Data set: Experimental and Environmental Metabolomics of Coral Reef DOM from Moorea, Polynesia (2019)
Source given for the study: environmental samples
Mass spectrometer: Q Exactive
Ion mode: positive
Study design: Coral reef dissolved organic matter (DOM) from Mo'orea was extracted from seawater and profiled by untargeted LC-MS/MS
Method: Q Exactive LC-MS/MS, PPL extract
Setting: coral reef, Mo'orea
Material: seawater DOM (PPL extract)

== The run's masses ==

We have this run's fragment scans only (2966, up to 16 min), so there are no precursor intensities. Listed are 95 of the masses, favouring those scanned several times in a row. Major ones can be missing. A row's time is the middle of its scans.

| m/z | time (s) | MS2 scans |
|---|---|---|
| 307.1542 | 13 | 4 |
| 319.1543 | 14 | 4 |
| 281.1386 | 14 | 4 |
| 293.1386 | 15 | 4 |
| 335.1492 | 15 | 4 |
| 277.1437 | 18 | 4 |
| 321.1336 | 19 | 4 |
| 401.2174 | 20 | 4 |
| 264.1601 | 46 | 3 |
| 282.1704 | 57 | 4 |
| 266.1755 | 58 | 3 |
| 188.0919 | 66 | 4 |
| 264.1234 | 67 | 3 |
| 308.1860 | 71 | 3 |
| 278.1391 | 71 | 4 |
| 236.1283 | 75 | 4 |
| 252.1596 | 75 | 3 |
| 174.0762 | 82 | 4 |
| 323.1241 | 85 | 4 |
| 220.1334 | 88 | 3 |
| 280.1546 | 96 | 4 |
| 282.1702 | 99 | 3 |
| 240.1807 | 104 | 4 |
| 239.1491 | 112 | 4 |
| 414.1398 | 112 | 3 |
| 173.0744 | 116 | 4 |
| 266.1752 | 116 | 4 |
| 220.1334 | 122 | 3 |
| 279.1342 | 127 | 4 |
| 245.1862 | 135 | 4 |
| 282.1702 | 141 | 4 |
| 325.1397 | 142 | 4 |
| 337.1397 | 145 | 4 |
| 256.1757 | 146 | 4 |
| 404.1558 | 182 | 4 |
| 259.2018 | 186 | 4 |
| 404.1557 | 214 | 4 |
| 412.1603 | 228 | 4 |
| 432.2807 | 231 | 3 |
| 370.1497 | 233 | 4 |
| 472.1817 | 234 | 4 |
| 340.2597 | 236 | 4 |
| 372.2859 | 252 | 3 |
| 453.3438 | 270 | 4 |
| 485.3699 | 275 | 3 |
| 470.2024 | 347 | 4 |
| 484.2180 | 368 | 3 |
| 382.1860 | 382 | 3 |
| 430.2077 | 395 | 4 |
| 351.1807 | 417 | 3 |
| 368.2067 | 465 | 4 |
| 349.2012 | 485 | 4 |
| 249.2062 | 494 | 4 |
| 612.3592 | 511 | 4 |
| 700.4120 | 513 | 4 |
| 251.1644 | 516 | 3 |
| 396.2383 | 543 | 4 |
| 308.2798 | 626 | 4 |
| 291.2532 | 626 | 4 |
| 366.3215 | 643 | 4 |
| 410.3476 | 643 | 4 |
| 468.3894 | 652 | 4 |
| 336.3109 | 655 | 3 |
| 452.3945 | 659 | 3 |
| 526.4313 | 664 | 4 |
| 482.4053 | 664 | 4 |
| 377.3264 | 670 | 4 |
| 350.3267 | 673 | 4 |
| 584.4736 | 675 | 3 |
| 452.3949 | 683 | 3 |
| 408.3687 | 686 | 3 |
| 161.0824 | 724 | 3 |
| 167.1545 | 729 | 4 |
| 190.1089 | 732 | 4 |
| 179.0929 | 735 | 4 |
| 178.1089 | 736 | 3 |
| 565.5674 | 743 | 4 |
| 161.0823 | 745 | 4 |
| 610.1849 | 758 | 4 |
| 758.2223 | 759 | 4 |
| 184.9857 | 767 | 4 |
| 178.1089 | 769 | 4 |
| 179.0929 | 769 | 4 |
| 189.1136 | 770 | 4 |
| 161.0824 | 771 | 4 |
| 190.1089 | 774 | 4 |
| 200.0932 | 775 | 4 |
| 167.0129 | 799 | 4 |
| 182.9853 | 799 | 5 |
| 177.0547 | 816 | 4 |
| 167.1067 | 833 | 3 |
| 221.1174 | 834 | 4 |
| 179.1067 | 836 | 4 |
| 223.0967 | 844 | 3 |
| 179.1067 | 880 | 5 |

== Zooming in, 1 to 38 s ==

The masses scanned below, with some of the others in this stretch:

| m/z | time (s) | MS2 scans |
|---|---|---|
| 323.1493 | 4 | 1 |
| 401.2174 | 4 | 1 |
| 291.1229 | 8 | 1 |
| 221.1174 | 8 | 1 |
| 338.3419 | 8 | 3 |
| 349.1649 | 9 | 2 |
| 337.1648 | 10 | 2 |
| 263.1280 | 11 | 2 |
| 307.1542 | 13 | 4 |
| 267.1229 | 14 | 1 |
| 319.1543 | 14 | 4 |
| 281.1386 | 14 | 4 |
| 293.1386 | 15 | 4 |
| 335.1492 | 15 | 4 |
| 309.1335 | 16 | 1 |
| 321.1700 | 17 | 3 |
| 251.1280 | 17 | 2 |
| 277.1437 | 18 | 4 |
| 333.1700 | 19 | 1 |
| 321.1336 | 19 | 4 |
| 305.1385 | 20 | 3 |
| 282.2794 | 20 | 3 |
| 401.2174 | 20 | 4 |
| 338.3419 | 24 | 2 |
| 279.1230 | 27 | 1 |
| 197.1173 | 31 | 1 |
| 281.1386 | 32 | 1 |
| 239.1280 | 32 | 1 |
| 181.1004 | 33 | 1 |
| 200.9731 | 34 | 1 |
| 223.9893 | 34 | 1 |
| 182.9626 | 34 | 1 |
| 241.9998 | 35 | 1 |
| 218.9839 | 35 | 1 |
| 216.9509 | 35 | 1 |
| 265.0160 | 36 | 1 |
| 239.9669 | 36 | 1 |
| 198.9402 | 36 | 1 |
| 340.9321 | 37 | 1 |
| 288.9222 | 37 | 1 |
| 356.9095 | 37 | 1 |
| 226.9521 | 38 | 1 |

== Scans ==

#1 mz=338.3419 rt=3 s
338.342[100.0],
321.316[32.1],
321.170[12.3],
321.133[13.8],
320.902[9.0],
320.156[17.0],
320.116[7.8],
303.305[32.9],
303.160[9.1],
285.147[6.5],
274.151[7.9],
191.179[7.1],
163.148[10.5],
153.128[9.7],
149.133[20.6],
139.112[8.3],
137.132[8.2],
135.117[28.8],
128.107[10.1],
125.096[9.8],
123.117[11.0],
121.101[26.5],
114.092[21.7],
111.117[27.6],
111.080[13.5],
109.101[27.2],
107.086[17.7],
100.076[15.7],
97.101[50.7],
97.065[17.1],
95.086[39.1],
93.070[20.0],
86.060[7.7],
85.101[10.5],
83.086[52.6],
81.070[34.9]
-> Likely formula C22H43NO ([M+H]+, ion C22H44NO+). Class: Fatty Acyls.
Fragment ions: m/z 81.070 C6H9+; m/z 83.086 C6H11+; m/z 85.101 C6H13+; m/z 86.060 C4H8NO+; m/z 93.070 C7H9+; m/z 95.086 C7H11+; m/z 97.065 C6H9O+; m/z 97.101 C7H13+; m/z 100.076 C5H10NO+; m/z 107.086 C8H11+; m/z 109.101 C8H13+; m/z 111.080 C7H11O+; m/z 111.117 C8H15+; m/z 114.092 C6H12NO+; m/z 121.101 C9H13+; m/z 123.117 C9H15+; m/z 125.096 C8H13O+; m/z 128.107 C7H14NO+; m/z 135.117 C10H15+; m/z 137.132 C10H17+; m/z 139.112 C9H15O+; m/z 149.133 C11H17+; m/z 153.128 C10H17O+; m/z 163.148 C12H19+; m/z 303.305 C22H39+ (H2O + NH3 lost); m/z 321.316 C22H41O+ (NH3 lost); m/z 338.342 C22H44NO+ precursor

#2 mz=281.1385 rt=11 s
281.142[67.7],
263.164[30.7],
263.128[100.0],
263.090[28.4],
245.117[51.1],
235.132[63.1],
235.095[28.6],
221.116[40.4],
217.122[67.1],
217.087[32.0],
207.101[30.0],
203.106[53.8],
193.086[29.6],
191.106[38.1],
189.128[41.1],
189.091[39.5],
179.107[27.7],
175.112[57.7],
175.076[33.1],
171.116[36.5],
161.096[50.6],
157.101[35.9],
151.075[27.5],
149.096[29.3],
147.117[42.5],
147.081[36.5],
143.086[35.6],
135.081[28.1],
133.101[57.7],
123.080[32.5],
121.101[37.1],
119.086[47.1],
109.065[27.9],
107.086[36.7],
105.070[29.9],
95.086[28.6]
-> Losses from the precursor: H2O to 263.128, 2 H2O to 245.117, CH2O2 to 235.132, CH2O2 + H2O to 217.122. By mass alone: 157.101 C12H13+, 151.075 C9H11O2+, 149.096 C10H13O+, 147.117 C11H15+, 143.086 C11H11+, 135.081 C9H11O+, 133.101 C10H13+, 123.080 C8H11O+, 121.101 C9H13+, 119.086 C9H11+, 109.065 C7H9O+, 107.086 C8H11+, 105.070 C8H9+, 95.086 C7H11+.

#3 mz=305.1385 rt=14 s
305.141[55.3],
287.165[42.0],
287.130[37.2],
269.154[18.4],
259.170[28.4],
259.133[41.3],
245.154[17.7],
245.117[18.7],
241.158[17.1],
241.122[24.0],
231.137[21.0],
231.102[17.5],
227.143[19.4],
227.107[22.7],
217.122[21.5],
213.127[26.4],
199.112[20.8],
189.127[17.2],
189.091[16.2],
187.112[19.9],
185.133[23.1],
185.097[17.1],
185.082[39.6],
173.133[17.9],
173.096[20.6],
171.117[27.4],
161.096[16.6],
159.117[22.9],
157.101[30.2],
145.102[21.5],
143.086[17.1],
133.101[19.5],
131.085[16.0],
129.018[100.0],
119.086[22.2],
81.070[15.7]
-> Losses from the precursor: CH2O2 to 259.133, CH2O2 + H2O to 241.122, C2H2O3 to 231.137, C5H8O4 to 173.096. By mass alone: 173.133 C13H17+, 171.117 C13H15+, 159.117 C12H15+, 157.101 C12H13+, 145.102 C11H13+, 143.086 C11H11+, 133.101 C10H13+, 131.085 C10H11+, 129.018 C5H5O4+, 119.086 C9H11+, 81.070 C6H9+.

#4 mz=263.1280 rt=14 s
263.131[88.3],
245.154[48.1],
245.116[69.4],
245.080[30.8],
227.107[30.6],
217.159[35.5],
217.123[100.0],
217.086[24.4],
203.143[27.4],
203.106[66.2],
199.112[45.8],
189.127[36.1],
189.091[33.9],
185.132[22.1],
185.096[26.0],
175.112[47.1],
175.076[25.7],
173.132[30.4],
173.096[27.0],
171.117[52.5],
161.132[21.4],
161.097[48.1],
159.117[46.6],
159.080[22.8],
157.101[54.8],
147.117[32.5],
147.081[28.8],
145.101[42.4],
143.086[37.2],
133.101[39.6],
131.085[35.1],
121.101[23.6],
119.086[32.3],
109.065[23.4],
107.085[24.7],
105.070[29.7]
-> Losses from the precursor: H2O to 245.116, CH2O2 to 217.123, C2H4O2 to 203.106, CH2O2 + H2O to 199.112. By mass alone: 173.132 C13H17+, 171.117 C13H15+, 161.132 C12H17+, 159.117 C12H15+, 157.101 C12H13+, 147.117 C11H15+, 145.101 C11H13+, 143.086 C11H11+, 133.101 C10H13+, 131.085 C10H11+, 121.101 C9H13+, 119.086 C9H11+, 109.065 C7H9O+, 107.085 C8H11+, 105.070 C8H9+.

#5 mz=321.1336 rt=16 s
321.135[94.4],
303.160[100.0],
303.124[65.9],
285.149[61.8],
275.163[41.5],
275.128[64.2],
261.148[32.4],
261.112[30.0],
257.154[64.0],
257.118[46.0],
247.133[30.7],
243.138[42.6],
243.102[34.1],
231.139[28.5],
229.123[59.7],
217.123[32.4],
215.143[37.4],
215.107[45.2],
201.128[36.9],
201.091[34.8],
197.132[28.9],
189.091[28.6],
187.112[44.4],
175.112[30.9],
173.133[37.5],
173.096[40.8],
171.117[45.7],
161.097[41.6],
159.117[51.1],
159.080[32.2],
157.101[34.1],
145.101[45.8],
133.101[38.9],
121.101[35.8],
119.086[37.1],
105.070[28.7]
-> Likely formula C17H20O6 ([M+H]+, ion C17H21O6+).
Fragment ions: m/z 105.070 C8H9+; m/z 119.086 C9H11+; m/z 121.101 C9H13+; m/z 133.101 C10H13+; m/z 145.101 C11H13+; m/z 157.101 C12H13+; m/z 159.080 C11H11O+; m/z 159.117 C12H15+; m/z 161.097 C11H13O+; m/z 171.117 C13H15+; m/z 173.096 C12H13O+; m/z 173.133 C13H17+; m/z 175.112 C12H15O+; m/z 187.112 C13H15O+; m/z 189.091 C12H13O2+; m/z 197.132 C15H17+; m/z 201.091 C13H13O2+; m/z 201.128 C14H17O+; m/z 215.107 C14H15O2+; m/z 215.143 C15H19O+; m/z 217.123 C14H17O2+; m/z 229.123 C15H17O2+ (C2H4O4 lost); m/z 231.139 C15H19O2+ (C2H2O4 lost); m/z 243.102 C15H15O3+ (C2H6O3 lost); m/z 243.138 C16H19O2+ (CH2O4 lost); m/z 247.133 C15H19O3+ (C2H2O3 lost); m/z 257.118 C16H17O3+ (CH2O2 + H2O lost); m/z 261.112 C15H17O4+ (C2H4O2 lost); m/z 275.128 C16H19O4+ (CH2O2 lost); m/z 303.124 C17H19O5+ (H2O lost); m/z 321.135 C17H21O6+ precursor

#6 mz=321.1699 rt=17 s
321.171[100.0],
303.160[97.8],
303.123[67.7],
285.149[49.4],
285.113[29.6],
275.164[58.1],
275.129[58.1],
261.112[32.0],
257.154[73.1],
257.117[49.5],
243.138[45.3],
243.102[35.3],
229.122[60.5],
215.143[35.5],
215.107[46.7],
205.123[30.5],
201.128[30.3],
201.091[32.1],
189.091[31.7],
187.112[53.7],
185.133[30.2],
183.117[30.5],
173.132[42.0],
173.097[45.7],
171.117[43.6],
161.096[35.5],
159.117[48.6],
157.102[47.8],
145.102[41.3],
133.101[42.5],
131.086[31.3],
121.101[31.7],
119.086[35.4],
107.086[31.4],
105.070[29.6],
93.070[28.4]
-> Likely formula C18H24O5 ([M+H]+, ion C18H25O5+).
Fragment ions: m/z 93.070 C7H9+; m/z 105.070 C8H9+; m/z 107.086 C8H11+; m/z 119.086 C9H11+; m/z 121.101 C9H13+; m/z 131.086 C10H11+; m/z 133.101 C10H13+; m/z 145.102 C11H13+; m/z 157.102 C12H13+; m/z 159.117 C12H15+; m/z 161.096 C11H13O+; m/z 171.117 C13H15+; m/z 173.097 C12H13O+; m/z 173.132 C13H17+; m/z 183.117 C14H15+; m/z 185.133 C14H17+; m/z 187.112 C13H15O+; m/z 189.091 C12H13O2+; m/z 201.091 C13H13O2+; m/z 201.128 C14H17O+; m/z 205.123 C13H17O2+; m/z 215.107 C14H15O2+; m/z 215.143 C15H19O+; m/z 229.122 C15H17O2+ (C3H8O3 lost); m/z 243.102 C15H15O3+; m/z 243.138 C16H19O2+ (C2H6O3 lost); m/z 257.117 C16H17O3+; m/z 257.154 C17H21O2+ (CH2O2 + H2O lost); m/z 261.112 C15H17O4+ (C3H8O lost); m/z 275.129 C16H19O4+ (C2H6O lost); m/z 275.164 C17H23O3+ (CH2O2 lost); m/z 285.149 C18H21O3+ (2 H2O lost); m/z 303.160 C18H23O4+ (H2O lost); m/z 321.171 C18H25O5+ precursor

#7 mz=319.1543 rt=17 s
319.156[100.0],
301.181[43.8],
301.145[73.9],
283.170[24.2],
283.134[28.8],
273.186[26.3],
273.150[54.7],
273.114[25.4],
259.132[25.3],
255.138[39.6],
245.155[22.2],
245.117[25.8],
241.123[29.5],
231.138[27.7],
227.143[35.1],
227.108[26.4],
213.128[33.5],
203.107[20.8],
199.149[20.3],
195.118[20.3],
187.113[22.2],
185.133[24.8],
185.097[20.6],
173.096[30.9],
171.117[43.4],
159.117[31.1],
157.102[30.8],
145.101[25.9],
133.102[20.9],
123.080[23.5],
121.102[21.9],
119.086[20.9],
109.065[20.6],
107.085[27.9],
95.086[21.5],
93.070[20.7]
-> The ion is C18H23O5+.
Fragment ions: m/z 93.070 C7H9+; m/z 95.086 C7H11+; m/z 107.085 C8H11+; m/z 109.065 C7H9O+; m/z 119.086 C9H11+; m/z 121.102 C9H13+; m/z 123.080 C8H11O+; m/z 133.102 C10H13+; m/z 145.101 C11H13+; m/z 157.102 C12H13+; m/z 159.117 C12H15+; m/z 171.117 C13H15+; m/z 173.096 C12H13O+; m/z 185.097 C13H13O+; m/z 185.133 C14H17+; m/z 187.113 C13H15O+; m/z 195.118 C15H15+; m/z 199.149 C15H19+; m/z 203.107 C13H15O2+; m/z 213.128 C15H17O+; m/z 227.143 C16H19O+ (C2H4O4 lost); m/z 231.138 C15H19O2+ (C3H4O3 lost); m/z 241.123 C16H17O2+ (C2H6O3 lost); m/z 245.117 C15H17O3+ (C3H6O2 lost); m/z 255.138 C17H19O2+ (CH2O2 + H2O lost); m/z 259.132 C16H19O3+ (C2H4O2 lost); m/z 273.150 C17H21O3+ (CH2O2 lost); m/z 319.156 C18H23O5+ precursor

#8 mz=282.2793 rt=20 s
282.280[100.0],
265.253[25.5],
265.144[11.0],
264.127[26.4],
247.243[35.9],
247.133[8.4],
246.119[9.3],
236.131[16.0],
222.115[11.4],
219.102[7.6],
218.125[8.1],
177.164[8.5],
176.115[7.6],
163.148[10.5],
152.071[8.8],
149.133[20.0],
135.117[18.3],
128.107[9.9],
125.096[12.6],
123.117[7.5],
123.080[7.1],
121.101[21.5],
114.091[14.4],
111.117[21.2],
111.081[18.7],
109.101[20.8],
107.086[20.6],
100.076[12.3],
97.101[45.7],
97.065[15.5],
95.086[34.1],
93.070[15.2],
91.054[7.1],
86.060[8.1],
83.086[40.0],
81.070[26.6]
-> Tentatively the lipid FA 18:1 amide (C18H35NO, [M+H]+).
Fragment ions: m/z 81.070 C6H9+; m/z 83.086 C6H11+; m/z 86.060 C4H8NO+; m/z 91.054 C7H7+; m/z 93.070 C7H9+; m/z 95.086 C7H11+; m/z 97.065 C6H9O+; m/z 97.101 C7H13+; m/z 100.076 C5H10NO+; m/z 107.086 C8H11+; m/z 109.101 C8H13+; m/z 111.081 C7H11O+; m/z 111.117 C8H15+; m/z 114.091 C6H12NO+; m/z 121.101 C9H13+; m/z 123.080 C8H11O+; m/z 123.117 C9H15+; m/z 125.096 C8H13O+; m/z 128.107 C7H14NO+; m/z 135.117 C10H15+; m/z 149.133 C11H17+; m/z 247.243 C18H31+ (H2O + NH3 lost); m/z 265.253 C18H33O+ (NH3 lost); m/z 282.280 C18H36NO+ precursor

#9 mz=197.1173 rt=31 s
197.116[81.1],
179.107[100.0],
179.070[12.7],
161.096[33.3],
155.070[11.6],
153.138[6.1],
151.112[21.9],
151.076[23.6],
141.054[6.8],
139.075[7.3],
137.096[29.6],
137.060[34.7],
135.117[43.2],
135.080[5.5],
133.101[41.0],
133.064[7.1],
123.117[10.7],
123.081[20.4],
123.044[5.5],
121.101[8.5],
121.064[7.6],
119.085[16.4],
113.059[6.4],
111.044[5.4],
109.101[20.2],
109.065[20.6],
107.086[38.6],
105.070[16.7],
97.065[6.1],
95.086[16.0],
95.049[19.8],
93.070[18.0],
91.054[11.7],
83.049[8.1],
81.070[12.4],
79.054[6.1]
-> Likely Loliolide, CC1(C)CC(O)CC2(C)OC(=O)C=C12 or a close isomer (C11H16O3, [M+H]+). Class: Benzofurans.
Fragment ions: m/z 79.054 C6H7+; m/z 81.070 C6H9+; m/z 83.049 C5H7O+; m/z 91.054 C7H7+; m/z 93.070 C7H9+; m/z 95.049 C6H7O+; m/z 95.086 C7H11+; m/z 97.065 C6H9O+; m/z 105.070 C8H9+ (C3H8O3 lost); m/z 107.086 C8H11+ (C3H6O3 lost); m/z 109.065 C7H9O+ (C4H8O2 lost); m/z 109.101 C8H13+ (C3H4O3 lost); m/z 111.044 C6H7O2+ (C5H10O lost); m/z 113.059 C6H9O2+ (C5H8O lost); m/z 119.085 C9H11+ (C2H6O3 lost); m/z 121.064 C8H9O+ (C3H8O2 lost); m/z 121.101 C9H13+ (C2H4O3 lost); m/z 123.044 C7H7O2+ (C4H10O lost); m/z 123.081 C8H11O+ (C3H6O2 lost); m/z 123.117 C9H15+ (C2H2O3 lost); m/z 133.064 C9H9O+; m/z 133.101 C10H13+ (CH2O2 + H2O lost); m/z 135.080 C9H11O+ (C2H6O2 lost); m/z 135.117 C10H15+ (CH2O3 lost); m/z 137.060 C8H9O2+ (C3H8O lost); m/z 137.096 C9H13O+ (C2H4O2 lost); m/z 139.075 C8H11O2+ (C3H6O lost); m/z 141.054 C7H9O3+ (C4H8 lost); m/z 151.076 C9H11O2+ (C2H6O lost); m/z 151.112 C10H15O+ (CH2O2 lost); m/z 155.070 C8H11O3+ (C3H6 lost); m/z 161.096 C11H13O+ (2 H2O lost); m/z 179.107 C11H15O2+ (H2O lost); m/z 197.116 C11H17O3+ precursor
Chance of each structure for C11H16O3 [M+H]+: Loliolide, CC1(C)CC(O)CC2(C)OC(=O)C=C12 0.41; other 0.59

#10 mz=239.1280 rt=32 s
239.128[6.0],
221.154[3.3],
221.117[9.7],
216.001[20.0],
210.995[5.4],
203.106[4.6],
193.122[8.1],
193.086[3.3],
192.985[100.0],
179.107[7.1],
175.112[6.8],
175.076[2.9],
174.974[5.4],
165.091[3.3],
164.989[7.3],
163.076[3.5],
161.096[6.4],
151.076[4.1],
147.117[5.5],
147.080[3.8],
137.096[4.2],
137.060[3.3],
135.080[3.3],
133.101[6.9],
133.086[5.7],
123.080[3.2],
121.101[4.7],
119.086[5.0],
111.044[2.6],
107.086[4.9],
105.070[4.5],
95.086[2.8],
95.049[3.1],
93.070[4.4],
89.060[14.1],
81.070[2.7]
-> Likely formula C13H18O4 ([M+H]+, ion C13H19O4+). Much of the strong signal is not assigned to this ion.

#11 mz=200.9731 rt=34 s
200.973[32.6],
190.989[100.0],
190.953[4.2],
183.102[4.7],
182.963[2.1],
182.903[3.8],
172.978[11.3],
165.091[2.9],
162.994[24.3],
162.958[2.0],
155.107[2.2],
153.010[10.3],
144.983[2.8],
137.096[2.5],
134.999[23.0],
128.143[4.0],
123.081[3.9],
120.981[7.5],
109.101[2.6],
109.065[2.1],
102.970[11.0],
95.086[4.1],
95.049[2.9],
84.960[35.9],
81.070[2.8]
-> Likely calcium adduct ion: CaC8H3NO3+.

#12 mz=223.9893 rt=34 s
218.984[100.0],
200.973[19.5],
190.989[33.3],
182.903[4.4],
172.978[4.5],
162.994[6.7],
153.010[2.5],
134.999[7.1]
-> Likely metal adduct ion.

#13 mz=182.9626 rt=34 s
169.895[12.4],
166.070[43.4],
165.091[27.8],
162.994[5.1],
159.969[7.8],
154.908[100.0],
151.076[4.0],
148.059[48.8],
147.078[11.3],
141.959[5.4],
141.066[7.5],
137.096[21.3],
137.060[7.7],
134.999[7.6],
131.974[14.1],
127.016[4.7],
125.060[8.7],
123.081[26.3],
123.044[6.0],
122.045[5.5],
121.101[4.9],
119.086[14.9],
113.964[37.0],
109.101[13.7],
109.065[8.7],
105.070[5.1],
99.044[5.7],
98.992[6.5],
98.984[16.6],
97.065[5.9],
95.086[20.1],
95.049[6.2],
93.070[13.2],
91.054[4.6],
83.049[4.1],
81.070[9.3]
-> Likely inorganic or metal-containing ion. A better scan would help confirm this.

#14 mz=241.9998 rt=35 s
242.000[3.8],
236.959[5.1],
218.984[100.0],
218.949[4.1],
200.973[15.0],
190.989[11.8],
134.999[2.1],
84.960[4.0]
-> Likely inorganic or metal-containing ion.

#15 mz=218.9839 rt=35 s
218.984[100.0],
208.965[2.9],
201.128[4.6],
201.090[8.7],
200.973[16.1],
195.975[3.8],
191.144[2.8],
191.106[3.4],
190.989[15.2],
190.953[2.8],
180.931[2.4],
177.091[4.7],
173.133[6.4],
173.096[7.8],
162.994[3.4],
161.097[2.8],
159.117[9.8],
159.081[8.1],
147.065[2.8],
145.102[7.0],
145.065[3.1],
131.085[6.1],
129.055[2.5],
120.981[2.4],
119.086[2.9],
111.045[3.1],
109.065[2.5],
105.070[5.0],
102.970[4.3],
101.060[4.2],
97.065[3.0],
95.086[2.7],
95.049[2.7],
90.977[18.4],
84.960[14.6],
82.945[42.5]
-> Likely inorganic or metal-containing ion. A better scan would help confirm this.

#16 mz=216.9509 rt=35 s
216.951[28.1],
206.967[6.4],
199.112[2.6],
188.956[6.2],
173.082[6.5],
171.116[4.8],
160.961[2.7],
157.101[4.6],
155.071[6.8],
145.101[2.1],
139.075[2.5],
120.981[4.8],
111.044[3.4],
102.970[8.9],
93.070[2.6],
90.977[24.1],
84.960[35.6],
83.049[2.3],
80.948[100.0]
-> Likely inorganic or metal-containing ion.

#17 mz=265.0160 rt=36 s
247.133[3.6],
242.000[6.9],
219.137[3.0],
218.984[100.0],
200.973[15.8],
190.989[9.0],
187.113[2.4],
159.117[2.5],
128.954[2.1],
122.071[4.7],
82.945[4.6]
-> Likely metal adduct ion.

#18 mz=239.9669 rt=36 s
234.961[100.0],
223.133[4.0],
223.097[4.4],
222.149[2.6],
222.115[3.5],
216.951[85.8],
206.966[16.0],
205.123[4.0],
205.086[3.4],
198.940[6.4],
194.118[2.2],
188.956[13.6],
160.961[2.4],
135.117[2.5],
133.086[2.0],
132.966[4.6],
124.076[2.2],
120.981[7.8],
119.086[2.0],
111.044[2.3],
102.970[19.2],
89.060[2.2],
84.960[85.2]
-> Likely inorganic or metal-containing ion.

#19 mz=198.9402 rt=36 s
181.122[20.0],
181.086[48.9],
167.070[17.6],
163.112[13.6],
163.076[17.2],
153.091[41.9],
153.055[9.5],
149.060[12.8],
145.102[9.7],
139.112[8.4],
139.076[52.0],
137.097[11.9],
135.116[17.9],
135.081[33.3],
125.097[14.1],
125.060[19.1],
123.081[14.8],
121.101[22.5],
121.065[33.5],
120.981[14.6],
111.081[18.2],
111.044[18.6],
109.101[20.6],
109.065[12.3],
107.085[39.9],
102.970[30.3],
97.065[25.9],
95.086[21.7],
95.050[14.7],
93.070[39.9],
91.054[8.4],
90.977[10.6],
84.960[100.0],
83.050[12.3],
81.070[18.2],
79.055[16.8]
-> Likely inorganic or metal-containing ion. A better scan would help confirm this.

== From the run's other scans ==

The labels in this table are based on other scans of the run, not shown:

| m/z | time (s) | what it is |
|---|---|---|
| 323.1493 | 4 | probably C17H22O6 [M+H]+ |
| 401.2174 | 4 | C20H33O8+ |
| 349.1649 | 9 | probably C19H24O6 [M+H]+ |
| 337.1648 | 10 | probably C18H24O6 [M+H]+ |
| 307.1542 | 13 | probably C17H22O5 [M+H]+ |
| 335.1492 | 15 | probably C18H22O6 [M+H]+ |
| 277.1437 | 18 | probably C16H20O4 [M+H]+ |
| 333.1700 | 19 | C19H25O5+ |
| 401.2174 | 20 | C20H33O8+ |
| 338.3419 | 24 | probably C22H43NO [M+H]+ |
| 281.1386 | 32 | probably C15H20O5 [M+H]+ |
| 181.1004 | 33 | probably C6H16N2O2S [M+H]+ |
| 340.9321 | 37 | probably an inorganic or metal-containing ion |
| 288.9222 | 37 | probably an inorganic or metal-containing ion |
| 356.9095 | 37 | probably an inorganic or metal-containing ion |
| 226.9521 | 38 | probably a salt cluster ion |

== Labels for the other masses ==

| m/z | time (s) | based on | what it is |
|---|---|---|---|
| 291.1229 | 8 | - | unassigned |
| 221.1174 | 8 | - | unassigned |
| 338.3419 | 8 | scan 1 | probably C22H43NO [M+H]+ |
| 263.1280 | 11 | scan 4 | unassigned |
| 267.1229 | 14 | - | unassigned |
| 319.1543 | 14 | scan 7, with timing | probably [M+H-H2O]+ of the molecule that gives 337.1648 (C18H24O6) |
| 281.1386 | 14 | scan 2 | unassigned |
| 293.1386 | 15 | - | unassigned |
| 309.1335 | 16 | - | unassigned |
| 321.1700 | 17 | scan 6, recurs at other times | probably C18H24O5 [M+H]+ (perhaps background, or a peak's tail) |
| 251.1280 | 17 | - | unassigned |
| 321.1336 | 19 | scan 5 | probably C17H20O6 [M+H]+ |
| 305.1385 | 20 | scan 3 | unassigned |
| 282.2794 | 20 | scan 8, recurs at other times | tentatively FA 18:1 amide, C18H35NO [M+H]+, usually a lab contaminant (perhaps background, or a peak's tail) |
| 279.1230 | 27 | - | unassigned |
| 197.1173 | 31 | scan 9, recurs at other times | likely Loliolide or an isomer, C11H16O3 [M+H]+ (perhaps background, or a peak's tail) |
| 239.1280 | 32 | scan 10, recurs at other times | probably C13H18O4 [M+H]+ (the spectrum may be mixed) (perhaps background, or a peak's tail) |
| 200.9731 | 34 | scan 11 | probably a calcium adduct ion |
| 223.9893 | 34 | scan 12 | probably a metal adduct ion |
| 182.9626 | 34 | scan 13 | probably an inorganic or metal-containing ion |
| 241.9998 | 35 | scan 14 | probably an inorganic or metal-containing ion |
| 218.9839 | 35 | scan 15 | probably an inorganic or metal-containing ion |
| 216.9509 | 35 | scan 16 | probably an inorganic or metal-containing ion |
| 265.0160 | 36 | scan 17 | probably a metal adduct ion |
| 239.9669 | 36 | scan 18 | probably an inorganic or metal-containing ion |
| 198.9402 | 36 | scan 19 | probably an inorganic or metal-containing ion |

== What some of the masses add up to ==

- At 10 s, 2 masses probably come from one molecule, C18H24O6: 337.1648 [M+H]+ and 319.1543 [M+H-H2O]+.